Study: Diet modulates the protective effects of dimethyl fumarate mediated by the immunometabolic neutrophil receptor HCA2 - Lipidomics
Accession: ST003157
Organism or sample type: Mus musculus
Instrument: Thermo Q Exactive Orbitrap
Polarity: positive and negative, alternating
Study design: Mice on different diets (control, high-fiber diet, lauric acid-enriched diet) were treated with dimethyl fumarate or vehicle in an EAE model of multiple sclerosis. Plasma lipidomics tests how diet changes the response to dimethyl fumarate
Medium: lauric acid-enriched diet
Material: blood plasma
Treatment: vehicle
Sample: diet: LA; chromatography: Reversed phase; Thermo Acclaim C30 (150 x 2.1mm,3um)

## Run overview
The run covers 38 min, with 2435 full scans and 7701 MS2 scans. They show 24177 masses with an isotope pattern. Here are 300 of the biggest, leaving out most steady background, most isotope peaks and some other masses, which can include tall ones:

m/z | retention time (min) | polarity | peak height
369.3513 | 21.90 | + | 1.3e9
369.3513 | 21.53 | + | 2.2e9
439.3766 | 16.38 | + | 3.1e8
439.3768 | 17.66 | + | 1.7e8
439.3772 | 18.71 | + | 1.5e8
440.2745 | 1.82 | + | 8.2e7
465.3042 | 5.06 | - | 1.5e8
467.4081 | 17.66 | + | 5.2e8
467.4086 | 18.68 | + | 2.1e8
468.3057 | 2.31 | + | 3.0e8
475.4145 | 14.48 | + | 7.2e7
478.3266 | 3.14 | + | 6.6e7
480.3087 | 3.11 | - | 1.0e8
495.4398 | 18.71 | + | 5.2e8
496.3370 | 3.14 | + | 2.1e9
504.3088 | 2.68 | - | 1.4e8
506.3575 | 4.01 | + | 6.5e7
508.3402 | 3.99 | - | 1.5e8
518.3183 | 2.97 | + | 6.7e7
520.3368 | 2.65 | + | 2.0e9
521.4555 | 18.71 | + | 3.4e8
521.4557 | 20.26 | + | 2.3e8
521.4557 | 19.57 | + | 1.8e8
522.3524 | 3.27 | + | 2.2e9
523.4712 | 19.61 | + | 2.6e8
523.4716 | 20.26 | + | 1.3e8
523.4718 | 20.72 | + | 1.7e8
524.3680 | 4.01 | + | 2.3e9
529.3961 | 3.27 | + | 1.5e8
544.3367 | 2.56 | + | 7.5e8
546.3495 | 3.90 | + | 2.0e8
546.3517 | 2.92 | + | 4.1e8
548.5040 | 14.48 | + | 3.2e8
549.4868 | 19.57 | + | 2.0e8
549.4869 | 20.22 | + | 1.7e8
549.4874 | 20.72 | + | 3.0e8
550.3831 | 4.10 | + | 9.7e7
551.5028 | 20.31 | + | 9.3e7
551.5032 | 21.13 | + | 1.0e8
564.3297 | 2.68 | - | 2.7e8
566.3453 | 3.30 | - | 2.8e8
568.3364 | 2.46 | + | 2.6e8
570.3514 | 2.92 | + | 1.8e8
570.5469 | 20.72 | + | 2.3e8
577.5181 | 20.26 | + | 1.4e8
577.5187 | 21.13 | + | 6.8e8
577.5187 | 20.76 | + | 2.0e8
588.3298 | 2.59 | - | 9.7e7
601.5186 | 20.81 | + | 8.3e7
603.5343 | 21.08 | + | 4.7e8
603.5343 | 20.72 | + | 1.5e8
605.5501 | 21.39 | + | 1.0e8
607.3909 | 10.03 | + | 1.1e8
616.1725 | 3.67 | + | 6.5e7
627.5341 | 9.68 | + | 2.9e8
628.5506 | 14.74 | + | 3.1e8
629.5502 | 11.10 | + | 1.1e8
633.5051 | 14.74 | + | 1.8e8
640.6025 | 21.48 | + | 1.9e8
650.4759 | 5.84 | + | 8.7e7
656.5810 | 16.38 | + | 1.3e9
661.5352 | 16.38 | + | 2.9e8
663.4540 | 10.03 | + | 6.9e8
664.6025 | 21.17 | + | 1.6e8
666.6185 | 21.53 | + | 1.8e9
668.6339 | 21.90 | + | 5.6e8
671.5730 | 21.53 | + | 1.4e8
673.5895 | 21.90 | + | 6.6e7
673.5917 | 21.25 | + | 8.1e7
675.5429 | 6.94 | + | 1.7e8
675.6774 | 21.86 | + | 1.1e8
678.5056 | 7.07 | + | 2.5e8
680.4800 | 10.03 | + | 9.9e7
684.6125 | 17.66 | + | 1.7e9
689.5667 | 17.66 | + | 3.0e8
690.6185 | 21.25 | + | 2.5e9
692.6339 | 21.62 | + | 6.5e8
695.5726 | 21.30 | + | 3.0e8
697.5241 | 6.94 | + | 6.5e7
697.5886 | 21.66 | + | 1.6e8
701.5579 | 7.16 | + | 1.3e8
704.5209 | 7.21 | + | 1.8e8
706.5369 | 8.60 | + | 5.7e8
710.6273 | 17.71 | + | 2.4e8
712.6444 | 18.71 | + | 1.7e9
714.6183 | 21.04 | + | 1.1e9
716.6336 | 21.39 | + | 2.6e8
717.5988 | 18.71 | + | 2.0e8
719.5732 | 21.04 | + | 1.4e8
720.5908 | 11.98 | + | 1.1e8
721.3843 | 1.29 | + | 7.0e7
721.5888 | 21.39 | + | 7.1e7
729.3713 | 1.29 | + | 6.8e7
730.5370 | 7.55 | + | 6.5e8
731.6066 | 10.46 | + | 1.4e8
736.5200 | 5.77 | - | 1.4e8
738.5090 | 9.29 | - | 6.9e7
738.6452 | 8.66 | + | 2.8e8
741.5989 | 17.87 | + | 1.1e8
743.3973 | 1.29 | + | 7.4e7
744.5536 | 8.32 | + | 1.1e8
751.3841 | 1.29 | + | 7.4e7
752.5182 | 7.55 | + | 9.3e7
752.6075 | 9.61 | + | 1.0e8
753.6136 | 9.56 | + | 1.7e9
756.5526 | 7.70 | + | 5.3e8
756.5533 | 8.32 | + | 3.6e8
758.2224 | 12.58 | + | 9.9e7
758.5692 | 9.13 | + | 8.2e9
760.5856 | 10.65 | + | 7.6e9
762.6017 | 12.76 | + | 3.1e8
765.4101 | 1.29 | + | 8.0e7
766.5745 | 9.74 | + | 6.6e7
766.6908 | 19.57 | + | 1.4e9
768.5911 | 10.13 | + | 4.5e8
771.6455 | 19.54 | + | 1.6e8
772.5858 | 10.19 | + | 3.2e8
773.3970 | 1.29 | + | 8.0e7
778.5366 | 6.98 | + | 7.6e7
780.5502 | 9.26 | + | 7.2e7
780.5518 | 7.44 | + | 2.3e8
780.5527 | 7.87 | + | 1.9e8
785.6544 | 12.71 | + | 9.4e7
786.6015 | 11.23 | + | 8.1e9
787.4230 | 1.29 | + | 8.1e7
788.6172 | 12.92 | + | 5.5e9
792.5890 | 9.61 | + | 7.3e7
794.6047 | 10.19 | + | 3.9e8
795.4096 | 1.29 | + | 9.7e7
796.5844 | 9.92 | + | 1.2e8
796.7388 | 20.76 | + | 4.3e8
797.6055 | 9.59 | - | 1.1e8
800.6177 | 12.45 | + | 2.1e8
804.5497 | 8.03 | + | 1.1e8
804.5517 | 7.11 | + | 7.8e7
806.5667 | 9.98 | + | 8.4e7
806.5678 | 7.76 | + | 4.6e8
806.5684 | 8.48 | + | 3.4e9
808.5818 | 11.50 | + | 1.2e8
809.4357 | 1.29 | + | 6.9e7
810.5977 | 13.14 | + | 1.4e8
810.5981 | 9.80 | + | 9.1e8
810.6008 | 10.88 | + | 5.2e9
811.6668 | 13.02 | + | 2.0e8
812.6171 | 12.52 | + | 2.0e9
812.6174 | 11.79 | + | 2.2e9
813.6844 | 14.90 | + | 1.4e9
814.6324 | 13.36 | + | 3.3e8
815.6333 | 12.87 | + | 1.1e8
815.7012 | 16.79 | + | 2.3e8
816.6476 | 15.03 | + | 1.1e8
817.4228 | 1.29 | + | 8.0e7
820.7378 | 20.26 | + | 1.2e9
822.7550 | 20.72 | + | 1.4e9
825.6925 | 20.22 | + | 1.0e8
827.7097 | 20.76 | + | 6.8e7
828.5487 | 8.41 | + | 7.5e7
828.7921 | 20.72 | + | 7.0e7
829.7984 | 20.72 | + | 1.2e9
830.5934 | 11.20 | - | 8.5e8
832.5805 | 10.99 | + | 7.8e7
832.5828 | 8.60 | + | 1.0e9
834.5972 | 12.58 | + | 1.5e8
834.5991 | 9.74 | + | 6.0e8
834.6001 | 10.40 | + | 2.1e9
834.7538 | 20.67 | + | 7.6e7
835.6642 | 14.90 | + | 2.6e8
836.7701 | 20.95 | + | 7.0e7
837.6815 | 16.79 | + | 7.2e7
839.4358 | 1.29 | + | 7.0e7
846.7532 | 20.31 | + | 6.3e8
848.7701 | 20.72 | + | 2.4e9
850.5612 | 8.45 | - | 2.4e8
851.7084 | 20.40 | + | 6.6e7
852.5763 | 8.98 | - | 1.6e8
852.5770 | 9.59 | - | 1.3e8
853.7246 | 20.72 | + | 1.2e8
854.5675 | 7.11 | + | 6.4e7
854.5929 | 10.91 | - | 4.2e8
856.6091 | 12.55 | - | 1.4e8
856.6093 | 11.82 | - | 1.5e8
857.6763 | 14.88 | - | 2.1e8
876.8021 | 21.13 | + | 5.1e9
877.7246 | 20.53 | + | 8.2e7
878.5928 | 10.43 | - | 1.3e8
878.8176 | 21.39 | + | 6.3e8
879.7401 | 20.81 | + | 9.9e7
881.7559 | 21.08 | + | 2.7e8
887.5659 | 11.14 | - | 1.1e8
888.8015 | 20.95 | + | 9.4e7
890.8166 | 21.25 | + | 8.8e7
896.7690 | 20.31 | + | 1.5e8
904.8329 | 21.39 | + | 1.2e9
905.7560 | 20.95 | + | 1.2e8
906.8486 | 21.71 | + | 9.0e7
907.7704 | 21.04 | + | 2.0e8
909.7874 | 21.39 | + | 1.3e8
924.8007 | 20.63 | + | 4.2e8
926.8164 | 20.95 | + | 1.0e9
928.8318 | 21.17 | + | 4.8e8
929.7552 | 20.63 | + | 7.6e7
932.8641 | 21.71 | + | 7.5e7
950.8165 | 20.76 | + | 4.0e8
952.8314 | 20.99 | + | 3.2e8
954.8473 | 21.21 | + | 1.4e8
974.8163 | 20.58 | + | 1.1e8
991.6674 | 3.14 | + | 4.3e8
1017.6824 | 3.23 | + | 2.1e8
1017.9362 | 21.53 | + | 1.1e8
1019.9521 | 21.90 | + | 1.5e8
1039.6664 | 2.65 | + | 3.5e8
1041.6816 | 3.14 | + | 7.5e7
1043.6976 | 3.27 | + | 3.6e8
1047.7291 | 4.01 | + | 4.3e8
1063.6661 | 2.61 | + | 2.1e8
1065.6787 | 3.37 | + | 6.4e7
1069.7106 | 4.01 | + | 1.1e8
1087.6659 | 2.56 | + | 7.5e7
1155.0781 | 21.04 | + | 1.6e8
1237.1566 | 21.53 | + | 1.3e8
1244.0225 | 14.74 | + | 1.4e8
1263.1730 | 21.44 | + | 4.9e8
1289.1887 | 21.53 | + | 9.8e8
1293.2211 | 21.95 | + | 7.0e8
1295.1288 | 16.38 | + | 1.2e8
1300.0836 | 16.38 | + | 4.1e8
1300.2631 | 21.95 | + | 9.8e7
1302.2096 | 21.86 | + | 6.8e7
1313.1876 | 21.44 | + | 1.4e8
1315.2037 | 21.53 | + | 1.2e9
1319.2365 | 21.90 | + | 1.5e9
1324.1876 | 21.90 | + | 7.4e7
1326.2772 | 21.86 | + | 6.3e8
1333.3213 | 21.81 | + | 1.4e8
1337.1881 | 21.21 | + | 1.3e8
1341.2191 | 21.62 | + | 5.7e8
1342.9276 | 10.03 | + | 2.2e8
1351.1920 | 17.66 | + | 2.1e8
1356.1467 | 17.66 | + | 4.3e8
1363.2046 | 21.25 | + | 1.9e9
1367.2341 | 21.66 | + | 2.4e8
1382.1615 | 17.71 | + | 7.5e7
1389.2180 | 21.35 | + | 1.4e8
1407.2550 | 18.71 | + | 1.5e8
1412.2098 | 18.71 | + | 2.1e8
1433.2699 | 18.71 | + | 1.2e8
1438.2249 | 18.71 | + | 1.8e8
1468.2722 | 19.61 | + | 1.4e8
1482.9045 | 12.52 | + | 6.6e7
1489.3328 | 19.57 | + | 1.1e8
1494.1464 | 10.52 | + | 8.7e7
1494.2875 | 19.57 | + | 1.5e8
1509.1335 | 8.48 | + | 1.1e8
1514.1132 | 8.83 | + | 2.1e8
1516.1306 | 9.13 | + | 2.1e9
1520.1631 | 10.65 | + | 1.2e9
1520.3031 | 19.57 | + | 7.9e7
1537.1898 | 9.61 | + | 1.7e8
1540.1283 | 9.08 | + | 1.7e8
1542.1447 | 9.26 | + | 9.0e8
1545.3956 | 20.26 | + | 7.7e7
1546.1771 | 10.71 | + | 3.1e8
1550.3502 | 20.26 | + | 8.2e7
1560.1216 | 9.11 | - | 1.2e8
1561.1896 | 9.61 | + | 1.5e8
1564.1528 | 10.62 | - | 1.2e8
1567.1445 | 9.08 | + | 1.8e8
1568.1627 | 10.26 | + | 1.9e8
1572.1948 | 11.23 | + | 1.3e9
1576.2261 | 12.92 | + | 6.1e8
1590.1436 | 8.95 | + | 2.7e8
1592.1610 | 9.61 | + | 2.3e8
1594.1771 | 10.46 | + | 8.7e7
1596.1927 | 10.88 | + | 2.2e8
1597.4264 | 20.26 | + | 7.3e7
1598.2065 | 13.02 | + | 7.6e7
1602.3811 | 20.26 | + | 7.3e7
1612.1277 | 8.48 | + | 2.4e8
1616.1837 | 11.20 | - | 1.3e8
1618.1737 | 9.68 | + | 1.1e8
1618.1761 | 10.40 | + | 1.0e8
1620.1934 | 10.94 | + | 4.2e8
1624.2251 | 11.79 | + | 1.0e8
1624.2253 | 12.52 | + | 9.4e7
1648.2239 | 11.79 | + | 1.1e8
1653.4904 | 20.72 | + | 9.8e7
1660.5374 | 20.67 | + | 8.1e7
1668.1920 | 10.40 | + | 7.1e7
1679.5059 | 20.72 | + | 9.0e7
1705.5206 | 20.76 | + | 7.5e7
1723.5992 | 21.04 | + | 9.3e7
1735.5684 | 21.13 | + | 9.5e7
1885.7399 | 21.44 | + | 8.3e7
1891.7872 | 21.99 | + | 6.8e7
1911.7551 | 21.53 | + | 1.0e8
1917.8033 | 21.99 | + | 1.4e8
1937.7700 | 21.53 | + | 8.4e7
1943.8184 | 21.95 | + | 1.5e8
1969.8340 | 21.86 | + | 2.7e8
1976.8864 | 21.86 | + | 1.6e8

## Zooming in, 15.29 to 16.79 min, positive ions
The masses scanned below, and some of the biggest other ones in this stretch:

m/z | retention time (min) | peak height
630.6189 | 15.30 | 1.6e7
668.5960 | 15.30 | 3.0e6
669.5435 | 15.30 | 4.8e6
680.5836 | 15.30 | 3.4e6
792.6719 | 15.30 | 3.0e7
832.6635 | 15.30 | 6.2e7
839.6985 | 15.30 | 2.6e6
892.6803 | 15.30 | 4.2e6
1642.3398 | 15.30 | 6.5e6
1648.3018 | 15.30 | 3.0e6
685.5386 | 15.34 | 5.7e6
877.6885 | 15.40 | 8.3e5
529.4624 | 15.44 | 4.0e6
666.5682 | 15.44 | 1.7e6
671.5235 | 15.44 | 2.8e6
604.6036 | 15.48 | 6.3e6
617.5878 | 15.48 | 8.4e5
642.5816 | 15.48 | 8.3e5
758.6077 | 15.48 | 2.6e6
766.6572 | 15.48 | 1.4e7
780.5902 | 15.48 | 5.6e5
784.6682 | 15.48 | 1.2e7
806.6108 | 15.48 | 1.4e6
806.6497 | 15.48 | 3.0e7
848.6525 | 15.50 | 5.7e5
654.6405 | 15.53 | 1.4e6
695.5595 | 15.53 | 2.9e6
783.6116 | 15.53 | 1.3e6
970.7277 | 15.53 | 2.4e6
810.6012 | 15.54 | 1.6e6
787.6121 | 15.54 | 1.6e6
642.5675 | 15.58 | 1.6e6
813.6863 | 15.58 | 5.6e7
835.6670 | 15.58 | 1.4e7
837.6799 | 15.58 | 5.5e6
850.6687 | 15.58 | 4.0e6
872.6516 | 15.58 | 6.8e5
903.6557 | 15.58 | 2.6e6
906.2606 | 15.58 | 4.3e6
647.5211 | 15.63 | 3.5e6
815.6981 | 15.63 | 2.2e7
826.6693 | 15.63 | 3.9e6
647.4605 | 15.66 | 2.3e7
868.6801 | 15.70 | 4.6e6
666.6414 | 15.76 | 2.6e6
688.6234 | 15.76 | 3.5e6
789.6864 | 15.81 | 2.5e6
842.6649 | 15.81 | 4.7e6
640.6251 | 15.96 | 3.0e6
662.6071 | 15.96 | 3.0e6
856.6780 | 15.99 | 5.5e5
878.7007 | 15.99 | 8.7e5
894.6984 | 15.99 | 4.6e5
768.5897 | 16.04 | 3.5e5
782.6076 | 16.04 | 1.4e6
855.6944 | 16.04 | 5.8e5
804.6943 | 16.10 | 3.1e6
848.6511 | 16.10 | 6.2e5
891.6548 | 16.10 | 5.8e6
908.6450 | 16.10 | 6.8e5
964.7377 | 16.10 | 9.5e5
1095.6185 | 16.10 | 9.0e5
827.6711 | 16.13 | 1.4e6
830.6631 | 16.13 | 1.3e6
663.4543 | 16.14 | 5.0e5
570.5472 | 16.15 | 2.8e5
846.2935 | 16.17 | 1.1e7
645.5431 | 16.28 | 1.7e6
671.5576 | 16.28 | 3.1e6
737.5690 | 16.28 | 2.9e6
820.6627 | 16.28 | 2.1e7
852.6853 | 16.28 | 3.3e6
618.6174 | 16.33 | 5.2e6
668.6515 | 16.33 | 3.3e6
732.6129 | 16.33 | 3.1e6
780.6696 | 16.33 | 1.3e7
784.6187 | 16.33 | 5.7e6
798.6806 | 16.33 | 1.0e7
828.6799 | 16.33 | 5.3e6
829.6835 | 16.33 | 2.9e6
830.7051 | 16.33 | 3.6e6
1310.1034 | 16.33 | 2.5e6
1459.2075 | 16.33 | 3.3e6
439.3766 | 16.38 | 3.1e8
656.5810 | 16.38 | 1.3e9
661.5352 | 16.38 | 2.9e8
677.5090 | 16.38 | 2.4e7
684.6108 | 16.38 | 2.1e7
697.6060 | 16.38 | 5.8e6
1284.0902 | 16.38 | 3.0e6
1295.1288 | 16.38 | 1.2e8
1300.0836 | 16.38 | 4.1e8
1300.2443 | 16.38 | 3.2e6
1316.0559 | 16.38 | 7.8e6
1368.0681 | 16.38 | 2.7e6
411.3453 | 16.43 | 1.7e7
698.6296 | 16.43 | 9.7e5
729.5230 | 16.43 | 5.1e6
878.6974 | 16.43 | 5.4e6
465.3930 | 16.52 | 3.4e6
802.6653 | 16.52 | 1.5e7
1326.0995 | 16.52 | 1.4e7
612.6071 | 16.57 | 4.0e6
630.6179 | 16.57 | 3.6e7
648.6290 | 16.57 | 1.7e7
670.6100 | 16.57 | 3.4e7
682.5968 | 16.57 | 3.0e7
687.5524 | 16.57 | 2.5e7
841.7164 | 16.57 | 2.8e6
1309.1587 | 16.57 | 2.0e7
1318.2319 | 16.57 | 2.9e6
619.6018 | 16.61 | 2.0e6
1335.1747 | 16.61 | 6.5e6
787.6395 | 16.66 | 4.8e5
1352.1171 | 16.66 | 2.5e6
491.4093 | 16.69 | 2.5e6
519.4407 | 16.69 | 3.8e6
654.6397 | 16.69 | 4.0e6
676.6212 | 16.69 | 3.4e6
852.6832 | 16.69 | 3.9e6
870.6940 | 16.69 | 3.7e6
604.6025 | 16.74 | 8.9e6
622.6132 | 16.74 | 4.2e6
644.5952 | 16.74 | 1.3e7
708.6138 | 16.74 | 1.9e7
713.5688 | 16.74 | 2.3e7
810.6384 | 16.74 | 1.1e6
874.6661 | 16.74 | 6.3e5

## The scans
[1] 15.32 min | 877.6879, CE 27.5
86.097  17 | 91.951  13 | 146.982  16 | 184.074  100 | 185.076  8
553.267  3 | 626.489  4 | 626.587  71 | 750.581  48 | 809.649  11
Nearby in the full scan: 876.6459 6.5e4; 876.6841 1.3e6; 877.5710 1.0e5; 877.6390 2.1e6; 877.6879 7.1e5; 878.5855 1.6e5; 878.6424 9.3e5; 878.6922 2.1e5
Likely the lipid PC O-44:6 (C52H94NO7P, [M+H]+). The selected precursor is its M+1 isotope peak. The spectrum may be mixed.

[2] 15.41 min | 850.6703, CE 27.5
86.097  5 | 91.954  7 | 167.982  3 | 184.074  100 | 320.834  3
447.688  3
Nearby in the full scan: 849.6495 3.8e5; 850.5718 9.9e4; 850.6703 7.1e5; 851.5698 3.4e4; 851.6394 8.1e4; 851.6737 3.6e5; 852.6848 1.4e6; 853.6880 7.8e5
Lipid: PC O-42:5 (C50H92NO7P, [M+H]+).
Annotated peaks: 184.074 C5H15NO4P+; 86.097 C5H12N+

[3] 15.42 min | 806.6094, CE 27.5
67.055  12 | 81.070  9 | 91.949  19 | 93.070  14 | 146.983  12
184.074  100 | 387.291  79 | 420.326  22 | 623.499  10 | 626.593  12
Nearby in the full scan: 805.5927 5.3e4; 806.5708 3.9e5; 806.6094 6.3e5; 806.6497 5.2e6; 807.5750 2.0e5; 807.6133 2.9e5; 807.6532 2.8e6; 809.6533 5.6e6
Fragments with one fitting formula: 93.070 C7H9+, 81.070 C6H9+, 67.055 C5H7+. The spectrum may be mixed.

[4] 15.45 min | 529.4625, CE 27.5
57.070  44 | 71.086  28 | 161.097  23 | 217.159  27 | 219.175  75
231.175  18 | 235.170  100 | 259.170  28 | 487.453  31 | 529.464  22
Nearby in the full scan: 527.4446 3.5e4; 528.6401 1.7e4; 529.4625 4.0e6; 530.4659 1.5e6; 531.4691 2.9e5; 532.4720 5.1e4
Ion formula probably C35H61O3+.
Annotated peaks: 529.464 precursor; 487.453 C33H59O2+; 259.170 C17H23O2+; 235.170 C15H23O2+; 231.175 C16H23O+; 219.175 C15H23O+; 217.159 C15H21O+; 161.097 C11H13O+; 71.086 C5H11+; 57.070 C4H9+

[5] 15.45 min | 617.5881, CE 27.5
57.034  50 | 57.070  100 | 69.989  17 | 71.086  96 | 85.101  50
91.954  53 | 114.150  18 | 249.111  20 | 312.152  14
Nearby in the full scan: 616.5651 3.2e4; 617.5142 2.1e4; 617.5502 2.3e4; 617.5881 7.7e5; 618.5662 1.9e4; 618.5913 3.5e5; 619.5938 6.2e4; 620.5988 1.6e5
Fragments with one fitting formula: 85.101 C6H13+, 71.086 C5H11+, 57.070 C4H9+, 57.034 C3H5O+.

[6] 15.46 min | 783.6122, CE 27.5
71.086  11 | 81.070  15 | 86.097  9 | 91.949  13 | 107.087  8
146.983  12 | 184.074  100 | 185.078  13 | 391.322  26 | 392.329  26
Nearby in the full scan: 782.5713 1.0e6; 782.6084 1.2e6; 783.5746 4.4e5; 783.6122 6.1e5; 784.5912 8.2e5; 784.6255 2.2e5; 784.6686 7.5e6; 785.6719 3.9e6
Ion formula probably C45H85NO7P+. The selected precursor is its M+1 isotope peak.

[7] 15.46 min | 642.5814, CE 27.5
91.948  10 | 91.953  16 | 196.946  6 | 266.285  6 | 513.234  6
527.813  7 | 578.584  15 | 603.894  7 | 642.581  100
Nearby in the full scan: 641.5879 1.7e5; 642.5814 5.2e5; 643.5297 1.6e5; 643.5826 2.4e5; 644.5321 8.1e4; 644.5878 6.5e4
Reads as inorganic or metal-containing ion.

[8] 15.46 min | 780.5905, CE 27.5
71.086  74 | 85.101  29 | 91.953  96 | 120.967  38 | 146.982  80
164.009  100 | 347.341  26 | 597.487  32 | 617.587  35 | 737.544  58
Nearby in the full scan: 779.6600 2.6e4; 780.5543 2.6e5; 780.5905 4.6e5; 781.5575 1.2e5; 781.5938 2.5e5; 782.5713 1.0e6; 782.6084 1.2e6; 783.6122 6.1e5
Ion C43H84NNaO7P+, likely [M+Na]+ of C43H84NO7P; structure open. Class: Glycerophospholipids.
Annotated peaks: 737.544 C41H79NaO7P+; 164.009 C2H8NNaO4P+; 146.982 C2H5NaO4P+; 85.101 C6H13+; 71.086 C5H11+

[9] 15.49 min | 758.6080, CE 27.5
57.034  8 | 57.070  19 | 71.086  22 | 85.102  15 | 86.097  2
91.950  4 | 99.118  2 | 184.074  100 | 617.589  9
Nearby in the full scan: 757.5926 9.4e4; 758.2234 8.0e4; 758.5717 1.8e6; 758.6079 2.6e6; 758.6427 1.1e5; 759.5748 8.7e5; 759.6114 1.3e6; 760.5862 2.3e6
Elutes with scan 8, and together they fit one molecule, C43H84NO7P, as [M+Na]+ there and [M+H]+ here. So this ion is probably C43H85NO7P+.
Annotated peaks: 617.589 C41H77O3+; 184.074 C5H15NO4P+; 85.102 C6H13+; 71.086 C5H11+; 57.070 C4H9+; 57.034 C3H5O+

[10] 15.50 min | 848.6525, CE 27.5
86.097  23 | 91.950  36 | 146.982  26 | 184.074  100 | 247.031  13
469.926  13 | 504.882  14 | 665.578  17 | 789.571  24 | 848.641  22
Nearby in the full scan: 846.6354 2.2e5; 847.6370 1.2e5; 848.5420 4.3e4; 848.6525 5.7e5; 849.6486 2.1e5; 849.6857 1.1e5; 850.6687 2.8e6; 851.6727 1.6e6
Likely the lipid PC O-42:6 (C50H90NO7P, [M+H]+).
Annotated peaks: 184.074 C5H15NO4P+; 86.097 C5H12N+

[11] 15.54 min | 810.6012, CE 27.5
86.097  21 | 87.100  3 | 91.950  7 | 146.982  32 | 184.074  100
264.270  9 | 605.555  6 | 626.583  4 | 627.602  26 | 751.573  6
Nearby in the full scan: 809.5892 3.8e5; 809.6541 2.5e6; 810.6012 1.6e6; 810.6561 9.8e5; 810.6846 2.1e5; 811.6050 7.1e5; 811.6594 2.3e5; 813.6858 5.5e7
Ion C46H85NO8P+, likely [M+H]+ of C46H84NO8P; structure open. This scan alone may not settle the call.
Annotated peaks: 751.573 C44H80O7P+; 605.555 C39H73O4+; 264.270 C18H34N+; 184.074 C5H15NO4P+; 86.097 C5H12N+

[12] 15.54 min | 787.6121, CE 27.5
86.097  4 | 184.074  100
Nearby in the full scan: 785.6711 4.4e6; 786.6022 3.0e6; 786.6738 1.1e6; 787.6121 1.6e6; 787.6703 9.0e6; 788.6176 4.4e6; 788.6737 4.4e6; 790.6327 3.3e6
Ion formula probably C44H85NO8P+. The selected precursor is its M+1 isotope peak. The spectrum may be mixed.

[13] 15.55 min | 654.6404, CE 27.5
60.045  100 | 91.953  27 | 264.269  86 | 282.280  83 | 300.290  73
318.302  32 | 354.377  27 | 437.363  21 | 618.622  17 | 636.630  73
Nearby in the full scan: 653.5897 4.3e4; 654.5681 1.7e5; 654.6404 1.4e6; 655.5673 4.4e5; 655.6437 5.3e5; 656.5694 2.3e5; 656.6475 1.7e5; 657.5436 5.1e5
Likely the lipid Cer 41:0;O3 (C41H83NO4, [M+H]+).
Annotated peaks: 636.630 C41H82NO3+; 618.622 C41H80NO2+; 354.377 C23H48NO+; 318.302 C18H40NO3+; 300.290 C18H38NO2+; 282.280 C18H36NO+; 264.269 C18H34N+; 60.045 C2H6NO+

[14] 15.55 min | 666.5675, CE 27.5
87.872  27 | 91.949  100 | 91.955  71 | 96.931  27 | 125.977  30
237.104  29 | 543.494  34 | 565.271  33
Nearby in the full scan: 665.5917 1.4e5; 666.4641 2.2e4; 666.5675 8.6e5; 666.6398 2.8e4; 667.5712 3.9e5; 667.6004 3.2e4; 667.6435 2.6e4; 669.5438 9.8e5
Reads as inorganic or metal-containing ion.

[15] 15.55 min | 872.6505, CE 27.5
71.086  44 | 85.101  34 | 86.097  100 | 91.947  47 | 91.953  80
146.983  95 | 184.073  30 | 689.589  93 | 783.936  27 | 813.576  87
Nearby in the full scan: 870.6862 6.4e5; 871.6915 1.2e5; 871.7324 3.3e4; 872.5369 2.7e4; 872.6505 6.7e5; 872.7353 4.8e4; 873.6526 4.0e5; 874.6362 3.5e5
Elutes with scan 2, and the two masses fit one molecule, C50H92NO7P, as [M+H]+ there and [M+Na]+ here. A weak lead: PC O-42:5, C50H92NO7P, [M+Na]+.
Annotated peaks: 813.576 C47H83NaO7P+; 146.983 C2H5NaO4P+; 86.097 C5H12N+; 85.101 C6H13+; 71.086 C5H11+

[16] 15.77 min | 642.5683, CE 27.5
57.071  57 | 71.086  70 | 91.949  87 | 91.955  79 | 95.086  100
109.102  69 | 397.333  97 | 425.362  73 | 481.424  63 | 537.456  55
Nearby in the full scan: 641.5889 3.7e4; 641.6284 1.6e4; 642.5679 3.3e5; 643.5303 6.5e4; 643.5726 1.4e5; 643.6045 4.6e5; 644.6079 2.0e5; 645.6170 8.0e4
Ion C38H76NO6+, likely [M+NH4]+ of C38H72O6; structure open.
Annotated peaks: 481.424 C30H57O4+; 425.362 C26H49O4+; 397.333 C24H45O4+; 109.102 C8H13+; 95.086 C7H11+; 71.086 C5H11+; 57.071 C4H9+

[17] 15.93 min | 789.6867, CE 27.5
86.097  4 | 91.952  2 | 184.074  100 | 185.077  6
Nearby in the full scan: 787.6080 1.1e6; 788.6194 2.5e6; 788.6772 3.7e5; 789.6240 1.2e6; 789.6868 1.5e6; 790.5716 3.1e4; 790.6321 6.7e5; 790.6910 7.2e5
Ion C45H94N2O6P+, likely [M+H]+ of C45H93N2O6P; structure open. Class: Sphingolipids.
Annotated peaks: 184.074 C5H15NO4P+

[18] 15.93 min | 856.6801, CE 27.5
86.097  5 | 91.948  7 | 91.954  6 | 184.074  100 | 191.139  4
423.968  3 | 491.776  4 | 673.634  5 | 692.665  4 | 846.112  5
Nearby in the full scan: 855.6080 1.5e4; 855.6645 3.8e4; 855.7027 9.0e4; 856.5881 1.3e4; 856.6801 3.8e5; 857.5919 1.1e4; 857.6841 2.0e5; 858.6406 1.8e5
Precursor ion composition C49H95NO8P+; no structure assigned.
Annotated peaks: 184.074 C5H15NO4P+; 86.097 C5H12N+

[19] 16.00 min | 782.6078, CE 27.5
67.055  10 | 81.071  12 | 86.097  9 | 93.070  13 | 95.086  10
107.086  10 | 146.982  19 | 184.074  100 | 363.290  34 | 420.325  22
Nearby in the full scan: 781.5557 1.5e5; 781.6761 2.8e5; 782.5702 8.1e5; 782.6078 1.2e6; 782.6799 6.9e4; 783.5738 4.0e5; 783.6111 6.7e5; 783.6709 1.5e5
Ion formula probably C45H85NO7P+.
Annotated peaks: 363.290 C23H39O3+; 184.074 C5H15NO4P+; 107.086 C8H11+; 95.086 C7H11+; 93.070 C7H9+; 86.097 C5H12N+; 81.071 C6H9+; 67.055 C5H7+

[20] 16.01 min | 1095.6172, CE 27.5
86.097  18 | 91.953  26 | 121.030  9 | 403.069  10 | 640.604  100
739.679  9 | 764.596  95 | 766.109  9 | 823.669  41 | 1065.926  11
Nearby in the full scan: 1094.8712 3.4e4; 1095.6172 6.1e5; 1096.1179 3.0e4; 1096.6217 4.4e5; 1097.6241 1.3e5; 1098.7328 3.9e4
Fragments with one fitting formula: 86.097 C5H12N+.

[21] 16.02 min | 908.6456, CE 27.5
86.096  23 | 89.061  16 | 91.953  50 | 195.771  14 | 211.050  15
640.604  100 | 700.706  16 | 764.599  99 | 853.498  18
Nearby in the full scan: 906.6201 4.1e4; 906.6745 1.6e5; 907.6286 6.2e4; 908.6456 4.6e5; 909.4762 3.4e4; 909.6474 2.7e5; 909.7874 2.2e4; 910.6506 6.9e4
Fragments with one fitting formula: 89.061 C4H9O2+, 86.096 C5H12N+.

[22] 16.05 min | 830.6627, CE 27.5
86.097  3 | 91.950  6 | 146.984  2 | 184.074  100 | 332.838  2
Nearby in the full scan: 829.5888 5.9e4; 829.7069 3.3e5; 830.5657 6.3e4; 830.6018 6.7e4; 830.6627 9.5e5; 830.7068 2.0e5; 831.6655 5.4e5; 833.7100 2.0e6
Composition C47H93NO8P+; not identified further. Class: Glycerophospholipids.
Annotated peaks: 184.074 C5H15NO4P+

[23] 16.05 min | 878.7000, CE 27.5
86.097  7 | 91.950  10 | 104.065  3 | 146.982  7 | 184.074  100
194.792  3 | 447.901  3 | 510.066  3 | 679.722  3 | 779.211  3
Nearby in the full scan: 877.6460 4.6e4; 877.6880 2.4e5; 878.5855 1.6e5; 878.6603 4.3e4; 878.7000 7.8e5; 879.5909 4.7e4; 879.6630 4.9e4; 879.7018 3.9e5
A weak lead: PC O-44:5, C52H96NO7P, [M+H]+. This scan alone may not settle the call.
Annotated peaks: 184.074 C5H15NO4P+; 86.097 C5H12N+

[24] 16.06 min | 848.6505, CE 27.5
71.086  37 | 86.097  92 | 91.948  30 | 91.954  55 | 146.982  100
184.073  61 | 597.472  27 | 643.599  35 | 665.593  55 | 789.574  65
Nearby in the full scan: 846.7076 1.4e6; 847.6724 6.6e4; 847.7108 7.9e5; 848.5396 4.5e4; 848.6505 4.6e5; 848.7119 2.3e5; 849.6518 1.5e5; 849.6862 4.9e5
Likely the lipid PC O-40:3 (C48H92NO7P, [M+Na]+). This ion alone may not settle the call.
Annotated peaks: 789.574 C45H83NaO7P+; 146.982 C2H5NaO4P+; 86.097 C5H12N+; 71.086 C5H11+

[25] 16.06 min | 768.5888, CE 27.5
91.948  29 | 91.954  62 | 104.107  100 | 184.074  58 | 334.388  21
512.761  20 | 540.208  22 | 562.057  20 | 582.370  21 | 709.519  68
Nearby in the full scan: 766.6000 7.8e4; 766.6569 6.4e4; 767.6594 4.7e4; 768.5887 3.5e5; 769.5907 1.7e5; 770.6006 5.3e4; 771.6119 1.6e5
Ion C44H83NO7P+, likely [M+H]+ of C44H82NO7P; structure open.
Annotated peaks: 709.519 C41H74O7P+; 184.074 C5H15NO4P+; 104.107 C5H14NO+

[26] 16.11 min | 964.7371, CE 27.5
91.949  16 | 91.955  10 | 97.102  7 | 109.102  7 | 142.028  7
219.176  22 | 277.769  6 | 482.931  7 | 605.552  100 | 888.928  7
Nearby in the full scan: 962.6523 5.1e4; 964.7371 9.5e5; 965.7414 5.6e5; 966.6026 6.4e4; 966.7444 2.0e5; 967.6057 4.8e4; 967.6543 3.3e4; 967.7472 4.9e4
Fragments with one fitting formula: 109.102 C8H13+, 97.102 C7H13+.

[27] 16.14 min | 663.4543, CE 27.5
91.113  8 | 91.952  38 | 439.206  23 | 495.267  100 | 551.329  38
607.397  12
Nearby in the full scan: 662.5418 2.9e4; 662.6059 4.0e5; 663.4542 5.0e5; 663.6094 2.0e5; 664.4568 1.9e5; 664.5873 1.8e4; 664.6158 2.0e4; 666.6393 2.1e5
[M+H]+ of C42H63O4P; probably Tris(2,4-di-tert-butylphenyl)phosphate, CC(C)(C)c1ccc(OP(=O)(Oc2ccc(C(C)(C)C)cc2C(C)(C)C)Oc2ccc(C(C)(C)C)cc2C(C)(C)C)c(C(C)(C)C)c1 or a near isomer.
Possible structures for C42H63O4P [M+H]+ (probability): 0.48 Tris(2,4-di-tert-butylphenyl)phosphate, CC(C)(C)c1ccc(OP(=O)(Oc2ccc(C(C)(C)C)cc2C(C)(C)C)Oc2ccc(C(C)(C)C)cc2C(C)(C)C)c(C(C)(C)C)c1; 0.04 tris(3,5-ditert-butylphenyl) phosphate, CC(C)(C)c1cc(OP(=O)(Oc2cc(C(C)(C)C)cc(C(C)(C)C)c2)Oc2cc(C(C)(C)C)cc(C(C)(C)C)c2)cc(C(C)(C)C)c1; 0.48 not listed
Annotated peaks: 607.397 C38H56O4P+; 551.329 C34H48O4P+; 495.267 C30H40O4P+; 439.206 C26H32O4P+

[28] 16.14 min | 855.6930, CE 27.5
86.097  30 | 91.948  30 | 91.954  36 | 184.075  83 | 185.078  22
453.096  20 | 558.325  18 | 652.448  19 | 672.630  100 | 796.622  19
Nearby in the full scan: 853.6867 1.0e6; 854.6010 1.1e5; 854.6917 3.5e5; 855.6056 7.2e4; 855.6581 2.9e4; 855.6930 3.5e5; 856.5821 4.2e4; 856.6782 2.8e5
Ion formula probably C47H97N2NaO7P+. This ion alone may not settle the call.
Annotated peaks: 796.622 C44H88NNaO7P+; 86.097 C5H12N+

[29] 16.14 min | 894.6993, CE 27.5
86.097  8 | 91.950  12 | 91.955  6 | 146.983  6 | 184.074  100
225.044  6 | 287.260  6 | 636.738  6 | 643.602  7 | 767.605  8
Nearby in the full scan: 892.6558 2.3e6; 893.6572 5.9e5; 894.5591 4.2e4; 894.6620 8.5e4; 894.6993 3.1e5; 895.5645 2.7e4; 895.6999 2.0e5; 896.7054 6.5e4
Ion C52H97NO8P+, likely [M+H]+ of C52H96NO8P; structure open.
Annotated peaks: 287.260 C17H35O3+; 184.074 C5H15NO4P+; 86.097 C5H12N+

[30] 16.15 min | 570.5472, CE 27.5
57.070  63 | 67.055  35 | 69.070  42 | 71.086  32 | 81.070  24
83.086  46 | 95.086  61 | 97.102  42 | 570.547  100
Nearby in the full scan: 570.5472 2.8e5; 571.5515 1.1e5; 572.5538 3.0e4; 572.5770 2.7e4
Ion formula probably C35H72NO4+.
Possible structures for C35H68O4 [M+NH4]+ (probability): 0.11 8-decyl-9-nonylhexadecanedioic acid, CCCCCCCCCCC(CCCCCCC(=O)O)C(CCCCCCCCC)CCCCCCC(=O)O; 0.04 2-hexadecanoyloxypropyl hexadecanoate, CCCCCCCCCCCCCCCC(=O)OCC(C)OC(=O)CCCCCCCCCCCCCCC; 0.85 not listed
Annotated peaks: 570.547 precursor; 97.102 C7H13+; 95.086 C7H11+; 83.086 C6H11+; 81.070 C6H9+; 71.086 C5H11+; 69.070 C5H9+; 67.055 C5H7+; 57.070 C4H9+

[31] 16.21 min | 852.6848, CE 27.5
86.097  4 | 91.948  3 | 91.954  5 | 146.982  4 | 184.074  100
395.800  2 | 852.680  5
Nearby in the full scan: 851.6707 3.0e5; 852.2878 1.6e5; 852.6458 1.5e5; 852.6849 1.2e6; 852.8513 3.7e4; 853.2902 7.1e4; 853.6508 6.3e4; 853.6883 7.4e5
Likely the lipid PC O-42:4 (C50H94NO7P, [M+H]+).
Annotated peaks: 852.680 precursor; 184.074 C5H15NO4P+; 86.097 C5H12N+

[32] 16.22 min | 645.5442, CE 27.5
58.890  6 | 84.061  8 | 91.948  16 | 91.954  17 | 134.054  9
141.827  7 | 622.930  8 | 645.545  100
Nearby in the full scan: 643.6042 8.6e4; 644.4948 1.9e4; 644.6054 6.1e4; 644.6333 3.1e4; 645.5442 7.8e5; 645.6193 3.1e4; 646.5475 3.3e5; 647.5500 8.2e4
Reads as inorganic or metal-containing ion.

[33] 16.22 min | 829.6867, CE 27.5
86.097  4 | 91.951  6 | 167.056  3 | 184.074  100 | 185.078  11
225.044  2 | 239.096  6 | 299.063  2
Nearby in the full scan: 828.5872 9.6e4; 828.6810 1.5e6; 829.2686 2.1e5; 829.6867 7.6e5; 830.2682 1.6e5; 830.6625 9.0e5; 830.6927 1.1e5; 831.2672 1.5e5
Likely the lipid PC O-40:2 (C48H94NO7P, [M+H]+). The selected precursor is its M+1 isotope peak.

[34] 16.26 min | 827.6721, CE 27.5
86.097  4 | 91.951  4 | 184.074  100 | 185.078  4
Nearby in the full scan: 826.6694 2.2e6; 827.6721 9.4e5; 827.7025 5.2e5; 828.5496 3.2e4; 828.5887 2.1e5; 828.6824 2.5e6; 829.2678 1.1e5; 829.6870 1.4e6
Likely the lipid PC O-40:3 (C48H92NO7P, [M+H]+). The selected precursor is its M+1 isotope peak.

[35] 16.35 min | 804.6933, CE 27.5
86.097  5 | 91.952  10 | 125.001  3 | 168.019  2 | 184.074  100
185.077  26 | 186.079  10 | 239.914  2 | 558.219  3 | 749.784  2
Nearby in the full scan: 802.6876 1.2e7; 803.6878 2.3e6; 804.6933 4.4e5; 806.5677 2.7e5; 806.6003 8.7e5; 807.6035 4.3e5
Likely the lipid PC O-38:0 (C46H94NO7P, [M+H]+).
Annotated peaks: 184.074 C5H15NO4P+; 86.097 C5H12N+

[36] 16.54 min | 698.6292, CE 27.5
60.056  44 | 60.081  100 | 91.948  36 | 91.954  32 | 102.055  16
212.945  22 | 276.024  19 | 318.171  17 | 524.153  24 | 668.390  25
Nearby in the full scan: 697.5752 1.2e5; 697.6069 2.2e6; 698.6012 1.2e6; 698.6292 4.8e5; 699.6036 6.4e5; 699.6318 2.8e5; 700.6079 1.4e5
Fragments with one fitting formula: 102.055 C4H8NO2+, 60.081 C3H10N+. The spectrum may be mixed.

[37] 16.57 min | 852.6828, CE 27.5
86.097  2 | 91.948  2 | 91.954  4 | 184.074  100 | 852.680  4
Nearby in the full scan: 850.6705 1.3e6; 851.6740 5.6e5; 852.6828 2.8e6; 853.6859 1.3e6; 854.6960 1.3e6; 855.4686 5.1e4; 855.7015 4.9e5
Lipid: PC O-42:4 (C50H94NO7P, [M+H]+).
Annotated peaks: 852.680 precursor; 184.074 C5H15NO4P+

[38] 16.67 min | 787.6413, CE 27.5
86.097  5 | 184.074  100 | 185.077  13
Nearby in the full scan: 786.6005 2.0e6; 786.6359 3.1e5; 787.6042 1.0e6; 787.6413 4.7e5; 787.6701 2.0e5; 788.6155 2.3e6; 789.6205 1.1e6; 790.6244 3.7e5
Ion formula probably C45H89NO7P+. The spectrum may be mixed.

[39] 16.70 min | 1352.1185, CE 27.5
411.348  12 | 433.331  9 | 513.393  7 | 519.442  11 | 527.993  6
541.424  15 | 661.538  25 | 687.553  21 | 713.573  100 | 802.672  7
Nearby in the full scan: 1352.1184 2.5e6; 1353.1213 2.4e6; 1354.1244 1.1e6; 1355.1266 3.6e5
Composition C82H152NaO12+; not identified further. This ion alone may not settle the call. Much of the strong signal is not assigned to this ion.

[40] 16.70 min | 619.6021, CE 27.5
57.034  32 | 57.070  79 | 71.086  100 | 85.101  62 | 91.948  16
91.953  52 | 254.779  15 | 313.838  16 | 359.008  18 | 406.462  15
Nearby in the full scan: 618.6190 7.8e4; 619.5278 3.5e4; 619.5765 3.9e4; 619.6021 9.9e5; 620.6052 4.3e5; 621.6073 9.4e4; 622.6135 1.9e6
Ion formula probably C41H79O3+. This ion alone may not settle the call.
Annotated peaks: 85.101 C6H13+; 71.086 C5H11+; 57.070 C4H9+; 57.034 C3H5O+

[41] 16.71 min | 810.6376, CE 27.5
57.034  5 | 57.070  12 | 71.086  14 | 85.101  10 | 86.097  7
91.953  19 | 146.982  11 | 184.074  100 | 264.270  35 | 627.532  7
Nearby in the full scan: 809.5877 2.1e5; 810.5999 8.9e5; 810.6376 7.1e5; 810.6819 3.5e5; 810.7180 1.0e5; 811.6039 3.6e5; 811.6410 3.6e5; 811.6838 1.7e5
Ion formula probably C47H89NO7P+. The spectrum may be mixed.
Annotated peaks: 627.532 C41H71O4+; 264.270 C18H34N+; 184.074 C5H15NO4P+; 86.097 C5H12N+; 85.101 C6H13+; 71.086 C5H11+; 57.070 C4H9+; 57.034 C3H5O+

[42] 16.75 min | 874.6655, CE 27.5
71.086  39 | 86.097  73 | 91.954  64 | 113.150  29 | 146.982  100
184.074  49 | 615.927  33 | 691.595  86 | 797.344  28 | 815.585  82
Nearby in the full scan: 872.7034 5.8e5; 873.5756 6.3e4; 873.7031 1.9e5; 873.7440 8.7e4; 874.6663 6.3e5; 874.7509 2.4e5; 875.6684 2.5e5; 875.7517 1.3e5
Elutes with scan 37, and the two masses fit one molecule, C50H94NO7P, as [M+H]+ there and [M+Na]+ here. Likely the lipid PC O-42:4 (C50H94NO7P, [M+Na]+). This ion alone may not settle the call.
Annotated peaks: 146.982 C2H5NaO4P+; 86.097 C5H12N+; 71.086 C5H11+

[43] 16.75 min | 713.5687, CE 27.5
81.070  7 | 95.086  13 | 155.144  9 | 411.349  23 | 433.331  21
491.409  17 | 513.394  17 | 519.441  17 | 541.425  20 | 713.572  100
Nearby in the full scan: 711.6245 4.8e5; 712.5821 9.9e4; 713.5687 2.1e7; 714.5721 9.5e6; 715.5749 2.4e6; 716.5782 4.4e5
Ion formula probably C43H78NaO6+.
Annotated peaks: 713.572 precursor; 541.425 C33H58NaO4+; 513.394 C31H54NaO4+; 155.144 C10H19O+; 95.086 C7H11+; 81.070 C6H9+

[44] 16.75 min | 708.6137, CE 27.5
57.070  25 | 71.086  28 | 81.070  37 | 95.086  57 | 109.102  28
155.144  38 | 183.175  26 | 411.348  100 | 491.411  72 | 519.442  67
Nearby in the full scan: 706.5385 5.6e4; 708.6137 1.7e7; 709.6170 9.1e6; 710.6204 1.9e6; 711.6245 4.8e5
triacylglycerol; TG 40:2; C43H78O6; [M+NH4]+. Sum composition; the individual chains are not resolved.
Annotated peaks: 519.442 C33H59O4+; 491.411 C31H55O4+; 411.348 C25H47O4+; 183.175 C12H23O+; 155.144 C10H19O+; 109.102 C8H13+; 95.086 C7H11+; 81.070 C6H9+; 71.086 C5H11+; 57.070 C4H9+

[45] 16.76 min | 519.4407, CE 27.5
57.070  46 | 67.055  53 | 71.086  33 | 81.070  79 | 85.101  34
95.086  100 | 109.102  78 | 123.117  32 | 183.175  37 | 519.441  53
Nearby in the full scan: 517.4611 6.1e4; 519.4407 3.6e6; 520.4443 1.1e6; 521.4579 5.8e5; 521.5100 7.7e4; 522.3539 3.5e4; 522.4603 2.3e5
Ion C33H59O4+, likely [M+H-2H2O]+ of C33H62O6; structure open. Class: Glycerolipids.
Annotated peaks: 519.441 precursor; 183.175 C12H23O+; 123.117 C9H15+; 109.102 C8H13+; 95.086 C7H11+; 85.101 C6H13+; 81.070 C6H9+; 71.086 C5H11+; 67.055 C5H7+; 57.070 C4H9+

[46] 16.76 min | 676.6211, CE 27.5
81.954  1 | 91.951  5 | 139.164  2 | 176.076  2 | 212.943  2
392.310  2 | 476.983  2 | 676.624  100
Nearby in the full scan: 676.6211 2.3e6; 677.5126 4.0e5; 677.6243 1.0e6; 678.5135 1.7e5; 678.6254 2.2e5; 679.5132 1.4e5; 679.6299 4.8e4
Composition C41H83NNaO4+; not identified further. This ion alone may not settle the call.

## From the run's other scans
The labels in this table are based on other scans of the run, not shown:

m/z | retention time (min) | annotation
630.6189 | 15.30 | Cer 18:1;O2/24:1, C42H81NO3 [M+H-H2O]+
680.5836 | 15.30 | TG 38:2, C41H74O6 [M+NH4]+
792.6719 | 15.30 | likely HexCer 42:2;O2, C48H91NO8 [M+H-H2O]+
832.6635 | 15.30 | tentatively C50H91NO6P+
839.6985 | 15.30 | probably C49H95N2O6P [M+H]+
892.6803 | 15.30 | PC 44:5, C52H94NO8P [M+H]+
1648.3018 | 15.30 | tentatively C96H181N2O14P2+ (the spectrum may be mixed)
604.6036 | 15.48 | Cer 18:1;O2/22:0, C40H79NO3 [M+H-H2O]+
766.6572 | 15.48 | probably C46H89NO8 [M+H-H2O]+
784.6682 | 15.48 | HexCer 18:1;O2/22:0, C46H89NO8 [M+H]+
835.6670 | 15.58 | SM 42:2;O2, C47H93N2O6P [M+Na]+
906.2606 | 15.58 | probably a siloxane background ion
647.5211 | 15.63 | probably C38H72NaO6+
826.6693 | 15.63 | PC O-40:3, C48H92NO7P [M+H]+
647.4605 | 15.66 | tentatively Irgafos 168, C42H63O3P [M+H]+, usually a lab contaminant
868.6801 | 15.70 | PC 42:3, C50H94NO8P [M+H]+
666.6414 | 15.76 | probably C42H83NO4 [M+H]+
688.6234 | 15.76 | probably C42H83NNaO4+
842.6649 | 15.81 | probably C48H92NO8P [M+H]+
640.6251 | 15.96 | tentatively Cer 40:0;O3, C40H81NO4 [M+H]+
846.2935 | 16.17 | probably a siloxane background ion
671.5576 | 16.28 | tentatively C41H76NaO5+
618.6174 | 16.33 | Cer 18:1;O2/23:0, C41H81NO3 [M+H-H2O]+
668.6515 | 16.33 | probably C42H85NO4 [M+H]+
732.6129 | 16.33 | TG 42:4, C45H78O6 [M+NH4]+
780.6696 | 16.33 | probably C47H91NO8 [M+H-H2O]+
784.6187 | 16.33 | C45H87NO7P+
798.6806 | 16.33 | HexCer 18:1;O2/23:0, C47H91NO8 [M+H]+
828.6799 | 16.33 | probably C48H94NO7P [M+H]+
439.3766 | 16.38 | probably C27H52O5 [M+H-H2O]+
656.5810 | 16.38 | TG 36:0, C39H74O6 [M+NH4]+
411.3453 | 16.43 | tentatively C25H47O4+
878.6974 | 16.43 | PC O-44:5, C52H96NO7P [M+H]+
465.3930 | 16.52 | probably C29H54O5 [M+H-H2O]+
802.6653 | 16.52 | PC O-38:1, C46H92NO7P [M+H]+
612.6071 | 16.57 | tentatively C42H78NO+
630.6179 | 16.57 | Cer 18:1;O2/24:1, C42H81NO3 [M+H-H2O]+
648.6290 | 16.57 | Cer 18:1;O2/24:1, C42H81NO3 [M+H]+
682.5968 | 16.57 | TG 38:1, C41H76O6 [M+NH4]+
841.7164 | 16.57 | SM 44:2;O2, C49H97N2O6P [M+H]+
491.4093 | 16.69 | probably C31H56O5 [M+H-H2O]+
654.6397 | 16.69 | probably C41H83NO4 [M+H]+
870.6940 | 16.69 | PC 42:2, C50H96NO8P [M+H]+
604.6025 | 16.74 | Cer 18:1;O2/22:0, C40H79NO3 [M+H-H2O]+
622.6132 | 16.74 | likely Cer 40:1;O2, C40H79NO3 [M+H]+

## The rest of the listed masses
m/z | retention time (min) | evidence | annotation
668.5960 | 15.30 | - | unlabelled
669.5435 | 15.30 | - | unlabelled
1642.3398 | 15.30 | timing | probably [2M+Na]+ of the molecule that gives 792.6719 (likely HexCer 42:2;O2)
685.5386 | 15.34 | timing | probably [M+Na]+ of the molecule that gives 680.5836 (TG 38:2)
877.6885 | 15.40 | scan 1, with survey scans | probably an isotope peak of 876.6843
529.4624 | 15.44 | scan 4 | tentatively C35H61O3+
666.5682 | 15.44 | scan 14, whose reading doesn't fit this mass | unlabelled
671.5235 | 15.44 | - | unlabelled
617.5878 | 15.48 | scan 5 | unlabelled
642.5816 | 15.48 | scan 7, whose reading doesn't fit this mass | unlabelled
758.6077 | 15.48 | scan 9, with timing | probably [M+H]+ of the molecule that gives 780.5902 (C43H84NO7P)
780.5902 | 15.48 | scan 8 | probably C43H84NO7P [M+Na]+
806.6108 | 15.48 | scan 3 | unlabelled
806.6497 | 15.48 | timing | probably [M+Na]+ of the molecule that gives 784.6682 (HexCer 18:1;O2/22:0)
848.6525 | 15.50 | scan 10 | likely PC O-42:6, C50H90NO7P [M+H]+
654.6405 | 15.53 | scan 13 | likely Cer 41:0;O3, C41H83NO4 [M+H]+
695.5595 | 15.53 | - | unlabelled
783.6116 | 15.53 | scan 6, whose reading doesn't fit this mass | unlabelled
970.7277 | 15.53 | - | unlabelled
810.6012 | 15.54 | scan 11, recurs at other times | probably C46H84NO8P [M+H]+ (perhaps background, or a peak's tail)
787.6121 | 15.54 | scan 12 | perhaps an isotope peak of C44H85NO8P+
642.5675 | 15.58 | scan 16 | probably C38H72O6 [M+NH4]+
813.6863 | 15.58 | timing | probably [M+H]+ of the molecule that gives 835.6670 (SM 42:2;O2)
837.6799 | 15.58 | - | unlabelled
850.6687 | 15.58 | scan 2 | PC O-42:5, C50H92NO7P [M+H]+
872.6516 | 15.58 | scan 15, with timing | probably [M+Na]+ of the molecule that gives 850.6687 (PC O-42:5)
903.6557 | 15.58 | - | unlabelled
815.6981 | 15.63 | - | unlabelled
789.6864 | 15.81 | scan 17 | probably C45H93N2O6P [M+H]+
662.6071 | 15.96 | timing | probably [M+Na]+ of the molecule that gives 640.6251 (tentatively Cer 40:0;O3)
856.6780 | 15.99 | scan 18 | C49H95NO8P+
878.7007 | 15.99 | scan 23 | tentatively PC O-44:5, C52H96NO7P [M+H]+
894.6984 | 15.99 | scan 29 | probably C52H96NO8P [M+H]+
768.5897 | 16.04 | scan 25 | probably C44H82NO7P [M+H]+
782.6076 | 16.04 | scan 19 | tentatively C45H85NO7P+
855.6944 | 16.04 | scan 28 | tentatively C47H97N2NaO7P+
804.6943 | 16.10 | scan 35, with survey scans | probably an isotope peak of 801.6862, and not the ion that its scan alone suggests
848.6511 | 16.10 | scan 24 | likely PC O-40:3, C48H92NO7P [M+Na]+
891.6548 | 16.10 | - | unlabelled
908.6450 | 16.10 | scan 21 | unlabelled
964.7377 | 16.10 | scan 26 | unlabelled
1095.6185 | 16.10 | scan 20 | unlabelled
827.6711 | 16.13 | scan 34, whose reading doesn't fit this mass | unlabelled
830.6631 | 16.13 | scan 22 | C47H93NO8P+
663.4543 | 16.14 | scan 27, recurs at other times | likely Tris(2,4-di-tert-butylphenyl)phosphate or an isomer, C42H63O4P [M+H]+, usually a lab contaminant (perhaps background, or a peak's tail)
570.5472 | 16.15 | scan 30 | tentatively C35H72NO4+
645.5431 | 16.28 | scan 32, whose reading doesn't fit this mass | unlabelled
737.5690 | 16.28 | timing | probably [M+Na]+ of the molecule that gives 732.6129 (TG 42:4)
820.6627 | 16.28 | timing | probably [M+Na]+ of the molecule that gives 798.6806 (HexCer 18:1;O2/23:0)
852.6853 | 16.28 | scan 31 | likely PC O-42:4, C50H94NO7P [M+H]+
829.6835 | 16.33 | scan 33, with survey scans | probably an isotope peak of 828.6799
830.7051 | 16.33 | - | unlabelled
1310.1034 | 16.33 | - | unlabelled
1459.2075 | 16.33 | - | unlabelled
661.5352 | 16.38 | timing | probably [M+Na]+ of the molecule that gives 656.5810 (TG 36:0)
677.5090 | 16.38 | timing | probably [M+K]+ of the molecule that gives 656.5810 (TG 36:0)
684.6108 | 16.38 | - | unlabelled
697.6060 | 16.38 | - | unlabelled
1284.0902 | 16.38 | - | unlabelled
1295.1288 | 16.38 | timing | probably [2M+NH4]+ of the molecule that gives 656.5810 (TG 36:0)
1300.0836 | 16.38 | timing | probably [2M+Na]+ of the molecule that gives 656.5810 (TG 36:0)
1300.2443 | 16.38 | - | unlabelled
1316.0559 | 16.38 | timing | probably [2M+K]+ of the molecule that gives 656.5810 (TG 36:0)
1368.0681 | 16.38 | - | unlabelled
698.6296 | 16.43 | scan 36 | unlabelled
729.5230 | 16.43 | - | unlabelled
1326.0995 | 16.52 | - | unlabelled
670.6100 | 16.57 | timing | probably [M+Na]+ of the molecule that gives 648.6290 (Cer 18:1;O2/24:1)
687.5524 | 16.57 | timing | probably [M+Na]+ of the molecule that gives 682.5968 (TG 38:1)
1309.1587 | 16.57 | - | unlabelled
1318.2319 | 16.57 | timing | probably [2M+Na]+ of the molecule that gives 648.6290 (Cer 18:1;O2/24:1)
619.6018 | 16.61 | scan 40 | tentatively C41H79O3+
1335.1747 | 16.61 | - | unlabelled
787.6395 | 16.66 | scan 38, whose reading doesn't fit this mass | unlabelled
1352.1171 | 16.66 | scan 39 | probably C82H152NaO12+ (the spectrum may be mixed)
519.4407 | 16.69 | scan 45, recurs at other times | probably C33H62O6 [M+H-2H2O]+ (perhaps background, or a peak's tail)
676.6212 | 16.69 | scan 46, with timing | probably [M+Na]+ of the molecule that gives 654.6397 (C41H83NO4)
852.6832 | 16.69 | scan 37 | PC O-42:4, C50H94NO7P [M+H]+
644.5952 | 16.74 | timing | probably [M+Na]+ of the molecule that gives 622.6132 (likely Cer 40:1;O2)
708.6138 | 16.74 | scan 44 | TG 40:2, C43H78O6 [M+NH4]+
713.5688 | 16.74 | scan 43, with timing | probably [M+Na]+ of the molecule that gives 708.6138 (TG 40:2)
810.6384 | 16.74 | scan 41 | tentatively C47H89NO7P+ (the spectrum may be mixed)
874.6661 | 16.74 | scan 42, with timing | probably [M+Na]+ of the molecule that gives 852.6832 (PC O-42:4)

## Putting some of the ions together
- At 15.30 min, 2 masses probably come from one molecule, TG 38:2 (C41H74O6): 680.5836 [M+NH4]+ and 685.5386 [M+Na]+.
- At 15.30 min, 2 masses probably come from one molecule, likely HexCer 42:2;O2 (C48H91NO8): 792.6719 [M+H-H2O]+ and 1642.3398 [2M+Na]+.
- At 15.48 min, 2 masses probably come from one molecule, HexCer 18:1;O2/22:0 (C46H89NO8): 784.6682 [M+H]+ and 806.6497 [M+Na]+.
- At 15.48 min, 2 masses probably come from one molecule, C43H84NO7P: 780.5902 [M+Na]+ and 758.6077 [M+H]+.
- At 15.58 min, 2 masses probably come from one molecule, PC O-42:5 (C50H92NO7P): 850.6687 [M+H]+ and 872.6516 [M+Na]+.
- At 15.58 min, 2 masses probably come from one molecule, SM 42:2;O2 (C47H93N2O6P): 835.6670 [M+Na]+ and 813.6863 [M+H]+.
- At 15.96 min, 2 masses probably come from one molecule, tentatively Cer 40:0;O3 (C40H81NO4): 640.6251 [M+H]+ and 662.6071 [M+Na]+.
- At 16.33 min, 2 masses probably come from one molecule, HexCer 18:1;O2/23:0 (C47H91NO8): 798.6806 [M+H]+ and 820.6627 [M+Na]+.
- At 16.33 min, 2 masses probably come from one molecule, TG 42:4 (C45H78O6): 732.6129 [M+NH4]+ and 737.5690 [M+Na]+.
- At 16.38 min, 6 masses probably come from one molecule, TG 36:0 (C39H74O6): 656.5810 [M+NH4]+, 661.5352 [M+Na]+, 677.5090 [M+K]+, 1300.0836 [2M+Na]+, 1295.1288 [2M+NH4]+ and 1316.0559 [2M+K]+.
- At 16.57 min, 2 masses probably come from one molecule, TG 38:1 (C41H76O6): 682.5968 [M+NH4]+ and 687.5524 [M+Na]+.
- At 16.57 min, 3 masses probably come from one molecule, Cer 18:1;O2/24:1 (C42H81NO3): 648.6290 [M+H]+, 670.6100 [M+Na]+ and 1318.2319 [2M+Na]+.
- At 16.69 min, 2 masses probably come from one molecule, PC O-42:4 (C50H94NO7P): 852.6832 [M+H]+ and 874.6661 [M+Na]+.
- At 16.69 min, 2 masses probably come from one molecule, C41H83NO4: 654.6397 [M+H]+ and 676.6212 [M+Na]+.
- At 16.74 min, 2 masses probably come from one molecule, TG 40:2 (C43H78O6): 708.6138 [M+NH4]+ and 713.5688 [M+Na]+.
- At 16.74 min, 2 masses probably come from one molecule, likely Cer 40:1;O2 (C40H79NO3): 622.6132 [M+H]+ and 644.5952 [M+Na]+.